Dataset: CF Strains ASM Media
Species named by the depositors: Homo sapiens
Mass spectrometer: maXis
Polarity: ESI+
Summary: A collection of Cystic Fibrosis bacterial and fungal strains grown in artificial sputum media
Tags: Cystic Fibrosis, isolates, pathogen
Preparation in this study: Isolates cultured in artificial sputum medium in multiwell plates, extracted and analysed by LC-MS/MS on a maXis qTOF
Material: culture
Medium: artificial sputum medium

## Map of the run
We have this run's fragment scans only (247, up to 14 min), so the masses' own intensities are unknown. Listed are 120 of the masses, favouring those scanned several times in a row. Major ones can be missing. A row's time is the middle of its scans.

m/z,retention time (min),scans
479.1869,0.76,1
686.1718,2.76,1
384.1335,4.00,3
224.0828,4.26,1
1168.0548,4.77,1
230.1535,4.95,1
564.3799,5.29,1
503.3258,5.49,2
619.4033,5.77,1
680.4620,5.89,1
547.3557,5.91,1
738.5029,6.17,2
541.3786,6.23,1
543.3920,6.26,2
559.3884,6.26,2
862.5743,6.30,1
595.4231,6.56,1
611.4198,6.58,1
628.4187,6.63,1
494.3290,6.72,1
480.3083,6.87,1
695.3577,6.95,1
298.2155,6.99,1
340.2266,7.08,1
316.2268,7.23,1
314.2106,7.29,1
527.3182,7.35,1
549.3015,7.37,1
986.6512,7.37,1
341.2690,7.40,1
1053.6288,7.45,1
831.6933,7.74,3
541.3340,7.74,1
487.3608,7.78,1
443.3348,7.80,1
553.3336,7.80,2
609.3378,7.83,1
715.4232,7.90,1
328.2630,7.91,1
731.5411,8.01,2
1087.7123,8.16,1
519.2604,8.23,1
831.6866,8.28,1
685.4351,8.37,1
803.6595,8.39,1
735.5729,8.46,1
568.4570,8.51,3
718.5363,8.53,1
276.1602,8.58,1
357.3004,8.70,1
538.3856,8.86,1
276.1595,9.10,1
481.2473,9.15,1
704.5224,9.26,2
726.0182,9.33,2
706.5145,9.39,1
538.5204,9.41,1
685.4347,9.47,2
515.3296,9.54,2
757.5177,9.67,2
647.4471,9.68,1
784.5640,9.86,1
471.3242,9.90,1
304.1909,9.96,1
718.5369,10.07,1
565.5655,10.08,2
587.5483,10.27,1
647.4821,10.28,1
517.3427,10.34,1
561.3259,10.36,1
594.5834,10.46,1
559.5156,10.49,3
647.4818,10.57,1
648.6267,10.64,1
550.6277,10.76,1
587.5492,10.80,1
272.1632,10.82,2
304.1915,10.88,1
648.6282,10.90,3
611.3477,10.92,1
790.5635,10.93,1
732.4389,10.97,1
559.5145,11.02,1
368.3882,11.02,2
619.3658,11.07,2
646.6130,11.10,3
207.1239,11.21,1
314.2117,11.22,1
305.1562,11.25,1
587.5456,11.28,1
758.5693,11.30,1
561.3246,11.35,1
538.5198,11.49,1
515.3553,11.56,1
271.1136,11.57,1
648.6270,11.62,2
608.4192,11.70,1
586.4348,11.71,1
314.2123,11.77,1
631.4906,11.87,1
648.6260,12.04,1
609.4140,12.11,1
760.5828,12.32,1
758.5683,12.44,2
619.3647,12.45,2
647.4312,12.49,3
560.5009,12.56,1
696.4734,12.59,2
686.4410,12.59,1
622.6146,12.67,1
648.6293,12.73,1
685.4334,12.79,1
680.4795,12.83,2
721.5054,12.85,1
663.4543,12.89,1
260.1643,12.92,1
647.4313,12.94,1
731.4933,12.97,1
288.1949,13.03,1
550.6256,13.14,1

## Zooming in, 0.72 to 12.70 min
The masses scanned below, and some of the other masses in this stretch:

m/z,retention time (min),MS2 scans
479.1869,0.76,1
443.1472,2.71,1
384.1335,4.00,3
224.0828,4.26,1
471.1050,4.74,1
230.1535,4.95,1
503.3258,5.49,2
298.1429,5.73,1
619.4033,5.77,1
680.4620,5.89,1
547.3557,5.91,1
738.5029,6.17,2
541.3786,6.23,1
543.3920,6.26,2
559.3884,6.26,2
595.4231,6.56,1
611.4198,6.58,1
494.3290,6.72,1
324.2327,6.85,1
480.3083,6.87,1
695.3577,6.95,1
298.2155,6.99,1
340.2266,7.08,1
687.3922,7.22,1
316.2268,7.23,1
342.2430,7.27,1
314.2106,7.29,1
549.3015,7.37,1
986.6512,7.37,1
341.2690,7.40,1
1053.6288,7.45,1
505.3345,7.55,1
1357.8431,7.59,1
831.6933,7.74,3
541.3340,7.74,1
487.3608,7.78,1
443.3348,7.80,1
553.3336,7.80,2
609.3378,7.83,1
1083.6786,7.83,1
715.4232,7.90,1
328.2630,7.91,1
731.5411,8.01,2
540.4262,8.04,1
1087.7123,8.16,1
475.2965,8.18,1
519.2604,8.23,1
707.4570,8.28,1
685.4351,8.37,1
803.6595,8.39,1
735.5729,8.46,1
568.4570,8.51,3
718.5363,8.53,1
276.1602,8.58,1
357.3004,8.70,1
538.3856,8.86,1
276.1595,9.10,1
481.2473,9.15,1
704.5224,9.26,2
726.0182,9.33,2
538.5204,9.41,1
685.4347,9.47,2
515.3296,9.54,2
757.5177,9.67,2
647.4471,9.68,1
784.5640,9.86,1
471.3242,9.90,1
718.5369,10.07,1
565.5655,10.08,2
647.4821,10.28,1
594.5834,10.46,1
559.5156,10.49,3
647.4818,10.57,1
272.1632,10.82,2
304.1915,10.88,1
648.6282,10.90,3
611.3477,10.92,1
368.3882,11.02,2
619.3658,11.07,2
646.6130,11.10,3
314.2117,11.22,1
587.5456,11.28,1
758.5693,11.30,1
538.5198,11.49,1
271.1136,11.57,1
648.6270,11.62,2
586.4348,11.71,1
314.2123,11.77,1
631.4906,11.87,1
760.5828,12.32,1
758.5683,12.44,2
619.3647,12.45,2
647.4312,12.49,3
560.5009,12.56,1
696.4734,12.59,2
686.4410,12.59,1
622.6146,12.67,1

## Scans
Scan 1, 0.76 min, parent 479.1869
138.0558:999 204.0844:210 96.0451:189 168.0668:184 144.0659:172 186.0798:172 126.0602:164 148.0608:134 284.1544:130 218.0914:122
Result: C19H31N2O12+; most likely C19H30N2O12 as [M+H]+. No structure assigned.
Peak formulas, by exact mass:
- 96.0451 C5H6NO+
- 138.0558 C7H8NO2+
- 144.0659 C6H10NO3+
- 148.0608 C5H10NO4+
- 168.0668 C8H10NO3+
Possible structures (probability):
- 0.13 (NAG)(NAM)-None, CC(=O)NC1C(OC2C(CO)OC(O)C(NC(C)=O)C2OC(C)C(=O)O)OC(CO)C(O)C1O as [M+H-H2O]+
- 0.07 (NAG)(anNAM)-None, CC(=O)NC1C(OC2C3COC(O3)C(NC(C)=O)C2OC(C)C(=O)O)OC(CO)C(O)C1O as [M+H]+
- 0.80 something else

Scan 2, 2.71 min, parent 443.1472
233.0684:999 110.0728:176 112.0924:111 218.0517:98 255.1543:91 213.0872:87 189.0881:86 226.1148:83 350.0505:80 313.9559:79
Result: [2M+Na]+ of C13H10N2O; best candidate, uncertain: Pyocyanin, C[n+]1c2ccccc2nc2c([O-])cccc21. This ion alone may not settle the call.
Peak formulas, by exact mass:
- 233.0684 C13H10N2NaO+

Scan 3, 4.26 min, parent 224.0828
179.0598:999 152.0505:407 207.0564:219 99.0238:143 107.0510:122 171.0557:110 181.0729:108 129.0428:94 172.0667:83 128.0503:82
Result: [M+H]+ of C13H9N3O, probably phenazine-1-carboxamide, NC(=O)c1cccc2nc3ccccc3nc12.
Peak formulas, by exact mass:
- 128.0503 C9H6N+ (C4H4N2O lost)
- 152.0505 C11H6N+ (C2H4N2O lost)
- 171.0557 C10H7N2O+ (C3H3N lost)
- 179.0598 C12H7N2+ (CH3NO lost)
- 207.0564 C13H7N2O+ (NH3 lost)
Possible structures for C13H9N3O [M+H]+ (probability):
- 0.75 phenazine-1-carboxamide, NC(=O)c1cccc2nc3ccccc3nc12
- 0.03 3-(2-cyanoquinolin-4-yl)prop-2-enamide, N#Cc1cc(C=CC(N)=O)c2ccccc2n1
- 0.22 something else

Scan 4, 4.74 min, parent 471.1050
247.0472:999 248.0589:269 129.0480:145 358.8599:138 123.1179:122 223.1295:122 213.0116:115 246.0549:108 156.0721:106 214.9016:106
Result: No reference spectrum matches. Formula candidates: C19H23N2O10S+ 0.09. Small ions: 123.1179 C9H15+.

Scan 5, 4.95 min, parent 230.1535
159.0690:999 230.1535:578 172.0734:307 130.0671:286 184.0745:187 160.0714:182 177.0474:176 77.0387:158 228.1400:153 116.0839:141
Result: The ion is C15H20NO+. This scan alone may not settle the call.

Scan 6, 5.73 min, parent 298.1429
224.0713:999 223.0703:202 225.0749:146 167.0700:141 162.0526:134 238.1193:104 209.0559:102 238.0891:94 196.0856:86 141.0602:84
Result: Tentative composition C18H20NO3+.
Peak formulas, by exact mass:
- 167.0700 C9H11O3+ (C9H9N lost)
- 224.0713 C14H10NO2+ (C4H10O lost)

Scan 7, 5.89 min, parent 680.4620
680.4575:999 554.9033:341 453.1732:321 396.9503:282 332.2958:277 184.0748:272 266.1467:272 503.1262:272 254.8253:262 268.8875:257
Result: Level 3: PC O-30:6 | C38H66NO7P | [M+H]+.
Peak formulas, by exact mass:
- 332.2958 C22H38NO+
- 680.4575 C38H67NO7P+ precursor

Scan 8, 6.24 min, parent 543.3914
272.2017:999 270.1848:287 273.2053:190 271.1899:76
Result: Tentative composition C36H51N2O2+.
Peak formulas, by exact mass:
- 270.1848 C18H24NO+
- 272.2017 C18H26NO+

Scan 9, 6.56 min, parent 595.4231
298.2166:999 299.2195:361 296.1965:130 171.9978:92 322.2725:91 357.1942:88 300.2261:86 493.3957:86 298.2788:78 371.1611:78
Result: Tentative composition C40H55N2O2+. This scan alone may not settle the call.
Peak formulas, by exact mass:
- 298.2166 C20H28NO+
- 322.2725 C20H36NO2+
- 357.1942 C24H25N2O+

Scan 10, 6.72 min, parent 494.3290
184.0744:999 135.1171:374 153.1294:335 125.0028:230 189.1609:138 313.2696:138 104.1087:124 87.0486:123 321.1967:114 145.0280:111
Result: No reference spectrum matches. No confident formula. Small ions: 135.1171 C10H15+.

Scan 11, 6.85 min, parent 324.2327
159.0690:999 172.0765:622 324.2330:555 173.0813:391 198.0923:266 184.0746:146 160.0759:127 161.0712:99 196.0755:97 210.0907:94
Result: Tentative composition C22H30NO+. This scan alone may not settle the call.
Peak formulas, by exact mass:
- 160.0759 C10H10NO+ (C12H20 lost)
- 172.0765 C11H10NO+ (C11H20 lost)
- 184.0746 C12H10NO+ (C10H20 lost)
- 196.0755 C13H10NO+ (C9H20 lost)
- 198.0923 C13H12NO+ (C9H18 lost)
- 210.0907 C14H12NO+ (C8H18 lost)
- 324.2330 C22H30NO+ precursor

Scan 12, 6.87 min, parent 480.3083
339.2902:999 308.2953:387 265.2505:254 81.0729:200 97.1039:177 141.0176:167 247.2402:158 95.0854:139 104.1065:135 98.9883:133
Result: The ion is C23H47NO7P+.
Peak formulas, by exact mass:
- 95.0854 C7H11+
- 104.1065 C5H14NO+
- 141.0176 C6H5O4+
- 247.2402 C18H31+
- 265.2505 C18H33O+
- 308.2953 C20H38NO+ (C3H9O6P lost)
- 339.2902 C21H39O3+ (C2H8NO4P lost)

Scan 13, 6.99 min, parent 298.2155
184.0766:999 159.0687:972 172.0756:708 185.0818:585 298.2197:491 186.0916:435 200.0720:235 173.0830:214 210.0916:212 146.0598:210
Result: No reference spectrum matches. Formula candidates: C20H28NO+ 0.66. If right, neutral C20H27NO, [M+H]+. If C20H28NO+: assigned ions: 186.0916 C12H12NO+, 184.0766 C12H10NO+, 172.0756 C11H10NO+, 146.0598 C9H8NO+.

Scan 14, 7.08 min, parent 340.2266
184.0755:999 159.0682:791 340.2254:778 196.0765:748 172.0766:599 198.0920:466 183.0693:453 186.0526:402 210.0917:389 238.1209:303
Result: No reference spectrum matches. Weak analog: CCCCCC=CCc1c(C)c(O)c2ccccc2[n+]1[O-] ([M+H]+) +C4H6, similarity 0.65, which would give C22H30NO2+. Formula candidates: C22H30NO2+ 0.78. If right, neutral C22H29NO2, [M+H]+. If C22H30NO2+: peaks explained: 238.1209 C16H16NO+, 210.0917 C14H12NO+, 198.0920 C13H12NO+, 196.0765 C13H10NO+, 184.0755 C12H10NO+, 172.0766 C11H10NO+.

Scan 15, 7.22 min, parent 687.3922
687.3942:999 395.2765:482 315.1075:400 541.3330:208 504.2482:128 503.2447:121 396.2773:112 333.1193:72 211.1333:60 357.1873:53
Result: C33H60NaO13+; most likely C33H60O13 as [M+Na]+. No structure assigned.
Peak formulas, by exact mass:
- 211.1333 C12H19O3+
- 333.1193 C14H21O9+
- 541.3330 C27H50NaO9+ (C6H10O4 lost)
- 687.3942 C33H60NaO13+ precursor
Possible structures for C33H60O13 [M+Na]+ (probability):
- 0.08 CCCCCCCCC(CC(=O)O)OC(=O)CC(CCCCCCC)OC1OC(C)C(O)C(O)C1OC1OC(C)C(O)C(O)C1O (in silico)
- 0.03 CCCCCCCC(CC(=O)OC)OC(=O)CC(CCCCCCC)OC1OC(C)C(O)C(O)C1OC1OC(C)C(O)C(O)C1O (in silico)
- 0.89 something else

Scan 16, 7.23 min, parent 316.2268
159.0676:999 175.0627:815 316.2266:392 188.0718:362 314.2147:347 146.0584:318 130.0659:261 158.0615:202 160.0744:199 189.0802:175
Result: C20H30NO2+; most likely C20H29NO2 as [M+H]+. No structure assigned. Class: Quinolines and derivatives.
Peak formulas, by exact mass:
- 130.0659 C9H8N+ (C11H22O2 lost)
- 158.0615 C10H8NO+ (C10H22O lost)
- 160.0744 C10H10NO+ (C10H20O lost)
- 188.0718 C11H10NO2+ (C9H20 lost)
- 316.2266 C20H30NO2+ precursor
Possible structures for C20H29NO2 [M+H]+ (probability):
- 0.19 1-hydroxy-2-undecylquinolin-4-one, CCCCCCCCCCCc1cc(=O)c2ccccc2n1O
- 0.81 something else

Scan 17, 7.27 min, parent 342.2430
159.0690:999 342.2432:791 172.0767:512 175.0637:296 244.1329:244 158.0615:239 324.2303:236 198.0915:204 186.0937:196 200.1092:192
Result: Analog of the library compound (CCCCCC=CCc1c(C)c(O)c2ccccc2[n+]1[O-]); mass difference +56.0626, +C4H8. Ion C22H32NO2+, neutral C22H31NO2. Treat the relationship as a lead only.
Peak formulas, by exact mass:
- 172.0767 C11H10NO+ (C11H22O lost)
- 198.0915 C13H12NO+ (C9H20O lost)
- 244.1329 C15H18NO2+ (C7H14 lost)
- 324.2303 C22H30NO+ (H2O lost)
- 342.2432 C22H32NO2+ precursor

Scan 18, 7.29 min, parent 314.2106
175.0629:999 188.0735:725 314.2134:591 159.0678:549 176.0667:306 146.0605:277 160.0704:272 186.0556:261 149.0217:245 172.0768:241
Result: C20H28NO2+; most likely C20H27NO2 as [M+H]+. No structure assigned.

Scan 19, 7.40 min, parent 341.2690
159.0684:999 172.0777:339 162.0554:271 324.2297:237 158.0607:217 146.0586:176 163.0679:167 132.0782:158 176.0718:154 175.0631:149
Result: Tentative composition C20H37O4+. The call may need more than this one scan. Much of the strong signal is not assigned to this ion.

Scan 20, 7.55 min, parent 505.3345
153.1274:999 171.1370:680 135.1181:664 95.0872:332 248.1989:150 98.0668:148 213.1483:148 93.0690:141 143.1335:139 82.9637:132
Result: Likely Rha-C10-C10, CCCCCCCC(CC(=O)O)OC(=O)CC(CCCCCCC)OC1OC(C)C(O)C(O)C1O or a close isomer (C26H48O9, [M+H]+).
Peak formulas, by exact mass:
- 93.0690 C7H9+
- 135.1181 C10H15+
- 153.1274 C10H17O+
- 171.1370 C10H19O2+
- 213.1483 C12H21O3+
Possible structures for C26H48O9 [M+H]+ (probability):
- 0.43 Rha-C10-C10, CCCCCCCC(CC(=O)O)OC(=O)CC(CCCCCCC)OC1OC(C)C(O)C(O)C1O
- 0.57 something else

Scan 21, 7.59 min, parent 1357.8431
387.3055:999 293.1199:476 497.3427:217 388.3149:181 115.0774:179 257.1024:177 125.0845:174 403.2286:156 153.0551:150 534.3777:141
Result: Tentative composition C68H125O26+. This scan alone may not settle the call.

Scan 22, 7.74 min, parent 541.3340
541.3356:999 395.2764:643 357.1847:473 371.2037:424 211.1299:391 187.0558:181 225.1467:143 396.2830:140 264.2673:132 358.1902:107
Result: Tentative composition C27H50NaO9+. This scan alone may not settle the call.
Peak formulas, by exact mass:
- 211.1299 C10H20NaO3+
- 395.2764 C21H40NaO5+ (C6H10O4 lost)
- 541.3356 C27H50NaO9+ precursor
Possible structures for C27H50O9 [M+Na]+ (probability):
- 0.08 CCCCCCCC(COC1OC(C)C(O)C(O)C1O)CC(=O)OC(CCCCCCC)CC(=O)O
- 0.03 CCCCCCCC(CC(=O)OC(CCCCCCC)CC(=O)O)OCC1OC(C)C(O)C(O)C1O
- 0.89 something else

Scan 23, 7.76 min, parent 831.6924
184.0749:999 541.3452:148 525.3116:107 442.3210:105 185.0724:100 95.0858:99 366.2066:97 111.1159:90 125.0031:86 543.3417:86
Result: C47H96N2O7P+; most likely C47H92NO7P as [M+NH4]+. No structure assigned.
Peak formulas, by exact mass:
- 95.0858 C7H11+
- 111.1159 C8H15+

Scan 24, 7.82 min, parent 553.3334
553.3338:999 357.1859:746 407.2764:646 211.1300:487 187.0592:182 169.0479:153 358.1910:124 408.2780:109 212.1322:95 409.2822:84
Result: C28H50NaO9+; most likely C28H50O9 as [M+Na]+. No structure assigned.
Peak formulas, by exact mass:
- 169.0479 C6H10NaO4+
- 211.1300 C10H20NaO3+
- 357.1859 C16H30NaO7+ (C12H20O2 lost)
- 407.2764 C22H40NaO5+ (C6H10O4 lost)
- 553.3338 C28H50NaO9+ precursor
Possible structures for C28H50O9 [M+Na]+ (probability):
- 0.12 CCCCCCC=CCC(CC(=O)OC(CCCCCCC)CC(=O)O)OC1OC(C)C(O)C(O)C1O
- 0.11 CCCCCCCC=CC(CC(=O)O)OC(=O)CC(CCCCCCC)OC1OC(C)C(O)C(O)C1O (in silico)
- 0.77 something else

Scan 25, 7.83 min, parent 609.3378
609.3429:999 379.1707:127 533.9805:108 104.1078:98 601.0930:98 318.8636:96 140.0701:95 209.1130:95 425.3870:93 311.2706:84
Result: Tentative composition C34H50NaO8+. This ion alone may not settle the call.

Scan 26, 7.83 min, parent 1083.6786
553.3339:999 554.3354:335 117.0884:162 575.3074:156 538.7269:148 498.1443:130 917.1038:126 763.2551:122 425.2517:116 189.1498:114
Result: Comes out with scan 24, and the two masses fit one molecule, C28H50O9, as [M+Na]+ there and [2M+Na]+ here. That would make the ion C56H100NaO18+.

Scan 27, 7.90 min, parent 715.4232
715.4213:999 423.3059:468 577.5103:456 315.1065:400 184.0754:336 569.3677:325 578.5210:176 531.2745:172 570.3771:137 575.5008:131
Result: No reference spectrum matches. No confident formula. Precursor loses C6H10O4 to 569.3677.

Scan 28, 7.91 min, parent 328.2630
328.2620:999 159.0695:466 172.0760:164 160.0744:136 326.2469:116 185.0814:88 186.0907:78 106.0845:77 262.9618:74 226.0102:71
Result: C22H34NO+; most likely C22H33NO as [M+H]+. No structure assigned.

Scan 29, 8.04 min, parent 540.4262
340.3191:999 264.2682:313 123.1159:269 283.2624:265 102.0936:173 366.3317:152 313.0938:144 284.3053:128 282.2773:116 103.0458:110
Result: Tentative composition C31H58NO6+.
Peak formulas, by exact mass:
- 123.1159 C9H15+
- 264.2682 C18H34N+
- 282.2773 C18H36NO+
- 283.2624 C18H35O2+
- 340.3191 C21H42NO2+

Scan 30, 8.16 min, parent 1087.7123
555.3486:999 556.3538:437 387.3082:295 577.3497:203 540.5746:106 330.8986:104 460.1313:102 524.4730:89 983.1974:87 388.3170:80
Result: Tentative composition C56H104NaO18+. This scan alone may not settle the call. Much of the strong signal is not assigned to this ion.

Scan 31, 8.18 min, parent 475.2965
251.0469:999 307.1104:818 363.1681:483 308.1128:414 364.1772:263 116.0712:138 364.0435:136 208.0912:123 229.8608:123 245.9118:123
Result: Tentative composition C28H44O4P+. This scan alone may not settle the call. Much of the strong signal is not assigned to this ion.

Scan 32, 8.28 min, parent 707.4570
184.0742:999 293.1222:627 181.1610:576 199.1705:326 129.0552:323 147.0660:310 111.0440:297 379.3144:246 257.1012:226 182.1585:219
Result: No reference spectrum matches. No confident formula.

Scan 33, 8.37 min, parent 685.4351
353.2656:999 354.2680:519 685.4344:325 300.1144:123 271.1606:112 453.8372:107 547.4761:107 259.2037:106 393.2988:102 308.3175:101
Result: Tentative composition C42H63NaO4P+. This ion alone may not settle the call.

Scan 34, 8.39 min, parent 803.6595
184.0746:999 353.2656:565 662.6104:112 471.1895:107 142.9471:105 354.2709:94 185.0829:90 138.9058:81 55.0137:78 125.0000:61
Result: Tentative composition C45H92N2O7P+. This scan alone may not settle the call.
Peak formulas, by exact mass:
- 125.0000 C2H6O4P+
- 662.6104 C42H80NO4+

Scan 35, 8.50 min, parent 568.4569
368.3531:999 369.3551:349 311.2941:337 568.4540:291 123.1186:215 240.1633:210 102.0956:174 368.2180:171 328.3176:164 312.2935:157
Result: Tentative composition C33H62NO6+. This scan alone may not settle the call.

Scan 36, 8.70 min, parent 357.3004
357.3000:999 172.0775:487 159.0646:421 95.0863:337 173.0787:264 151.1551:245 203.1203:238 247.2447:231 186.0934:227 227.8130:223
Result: Tentative composition C21H41O4+.

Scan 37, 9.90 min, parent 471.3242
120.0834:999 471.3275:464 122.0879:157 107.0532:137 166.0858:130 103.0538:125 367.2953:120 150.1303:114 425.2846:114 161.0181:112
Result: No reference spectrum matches. No confident formula. Precursor loses C2H6O to 425.2846.

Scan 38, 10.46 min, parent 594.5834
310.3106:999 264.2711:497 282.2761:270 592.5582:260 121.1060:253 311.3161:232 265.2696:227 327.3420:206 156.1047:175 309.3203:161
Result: Cer 18:1;O2/20:0, C38H75NO3, [M+H]+; ceramide by its class-specific fragments.
Peak formulas, by exact mass:
- 310.3106 C20H40NO+

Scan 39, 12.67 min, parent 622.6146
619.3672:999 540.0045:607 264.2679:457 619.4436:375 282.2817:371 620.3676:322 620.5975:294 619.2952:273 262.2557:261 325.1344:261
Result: ceramide; Cer 40:1;O2; C40H79NO3; [M+H]+.
Peak formulas, by exact mass:
- 264.2679 C18H34N+
- 282.2817 C18H36NO+

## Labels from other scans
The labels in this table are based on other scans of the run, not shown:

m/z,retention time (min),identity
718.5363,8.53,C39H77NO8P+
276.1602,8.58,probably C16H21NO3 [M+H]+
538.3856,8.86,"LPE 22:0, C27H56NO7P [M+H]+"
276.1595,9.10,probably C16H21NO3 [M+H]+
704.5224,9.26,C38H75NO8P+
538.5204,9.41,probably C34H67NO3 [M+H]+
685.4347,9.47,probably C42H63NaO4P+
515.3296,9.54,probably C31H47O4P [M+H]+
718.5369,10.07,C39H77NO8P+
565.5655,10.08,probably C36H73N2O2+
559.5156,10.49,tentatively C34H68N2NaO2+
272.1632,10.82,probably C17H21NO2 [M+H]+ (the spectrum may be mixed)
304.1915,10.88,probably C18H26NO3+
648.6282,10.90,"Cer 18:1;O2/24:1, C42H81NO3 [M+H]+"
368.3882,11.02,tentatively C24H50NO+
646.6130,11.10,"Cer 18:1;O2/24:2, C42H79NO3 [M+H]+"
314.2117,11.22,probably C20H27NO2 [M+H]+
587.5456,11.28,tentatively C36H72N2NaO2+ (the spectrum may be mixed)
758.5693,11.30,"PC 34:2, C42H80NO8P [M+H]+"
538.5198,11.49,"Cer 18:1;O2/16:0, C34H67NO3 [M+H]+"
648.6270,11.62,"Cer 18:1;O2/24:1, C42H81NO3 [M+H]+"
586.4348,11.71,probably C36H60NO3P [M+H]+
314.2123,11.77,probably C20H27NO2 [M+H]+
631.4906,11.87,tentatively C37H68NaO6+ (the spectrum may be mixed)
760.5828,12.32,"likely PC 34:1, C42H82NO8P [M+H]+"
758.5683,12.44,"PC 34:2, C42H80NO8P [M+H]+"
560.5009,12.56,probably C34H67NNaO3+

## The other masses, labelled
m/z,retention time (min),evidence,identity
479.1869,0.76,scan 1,probably C19H30N2O12 [M+H]+
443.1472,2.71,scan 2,"tentatively Pyocyanin, C13H10N2O [2M+Na]+"
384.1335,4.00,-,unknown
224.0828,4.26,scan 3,"likely phenazine-1-carboxamide, C13H9N3O [M+H]+"
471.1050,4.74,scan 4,unknown
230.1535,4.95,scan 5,probably C15H20NO+
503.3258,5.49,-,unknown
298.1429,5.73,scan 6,tentatively C18H20NO3+
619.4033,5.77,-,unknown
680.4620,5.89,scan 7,"PC O-30:6, C38H66NO7P [M+H]+"
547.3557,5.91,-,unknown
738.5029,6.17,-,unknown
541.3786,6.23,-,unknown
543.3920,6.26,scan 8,tentatively C36H51N2O2+
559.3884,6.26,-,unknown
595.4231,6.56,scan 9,tentatively C40H55N2O2+
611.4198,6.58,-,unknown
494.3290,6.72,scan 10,unknown
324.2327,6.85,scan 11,tentatively C22H30NO+
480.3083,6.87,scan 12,C23H47NO7P+
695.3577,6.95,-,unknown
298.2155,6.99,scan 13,unknown
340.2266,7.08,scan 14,unknown
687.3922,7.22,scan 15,probably C33H60O13 [M+Na]+
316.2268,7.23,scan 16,probably C20H29NO2 [M+H]+
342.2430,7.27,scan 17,C22H32NO2+
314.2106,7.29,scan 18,probably C20H27NO2 [M+H]+
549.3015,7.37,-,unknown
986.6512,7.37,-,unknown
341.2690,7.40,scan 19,tentatively C20H37O4+ (the spectrum may be mixed)
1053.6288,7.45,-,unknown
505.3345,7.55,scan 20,"likely Rha-C10-C10 or an isomer, C26H48O9 [M+H]+"
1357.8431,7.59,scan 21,tentatively C68H125O26+
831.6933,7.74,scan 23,probably C47H92NO7P [M+NH4]+
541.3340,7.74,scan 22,tentatively C27H50NaO9+
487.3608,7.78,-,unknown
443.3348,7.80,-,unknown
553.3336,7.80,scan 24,probably C28H50O9 [M+Na]+
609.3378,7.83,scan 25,tentatively C34H50NaO8+
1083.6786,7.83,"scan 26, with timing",probably [2M+Na]+ of the molecule that gives 553.3336 (C28H50O9)
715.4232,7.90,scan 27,unknown
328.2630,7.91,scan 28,probably C22H33NO [M+H]+
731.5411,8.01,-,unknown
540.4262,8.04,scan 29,tentatively C31H58NO6+
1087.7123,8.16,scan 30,tentatively C56H104NaO18+ (the spectrum may be mixed)
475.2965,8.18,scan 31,tentatively C28H44O4P+ (the spectrum may be mixed)
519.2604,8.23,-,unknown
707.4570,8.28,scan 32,unknown
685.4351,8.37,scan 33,tentatively C42H63NaO4P+
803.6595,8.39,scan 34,tentatively C45H92N2O7P+
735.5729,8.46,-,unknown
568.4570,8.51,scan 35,tentatively C33H62NO6+
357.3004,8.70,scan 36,tentatively C21H41O4+
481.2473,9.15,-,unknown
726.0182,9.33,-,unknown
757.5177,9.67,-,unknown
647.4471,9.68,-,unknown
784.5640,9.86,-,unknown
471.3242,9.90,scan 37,unknown
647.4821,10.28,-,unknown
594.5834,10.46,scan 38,"Cer 18:1;O2/20:0, C38H75NO3 [M+H]+"
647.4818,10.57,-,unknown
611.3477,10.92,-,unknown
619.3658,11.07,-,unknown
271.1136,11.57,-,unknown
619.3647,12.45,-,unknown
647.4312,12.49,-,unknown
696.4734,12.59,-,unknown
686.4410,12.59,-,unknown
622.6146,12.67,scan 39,"Cer 40:1;O2, C40H79NO3 [M+H]+"

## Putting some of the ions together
- At 7.80 min, 2 masses probably come from one molecule, C28H50O9: 553.3336 [M+Na]+ and 1083.6786 [2M+Na]+.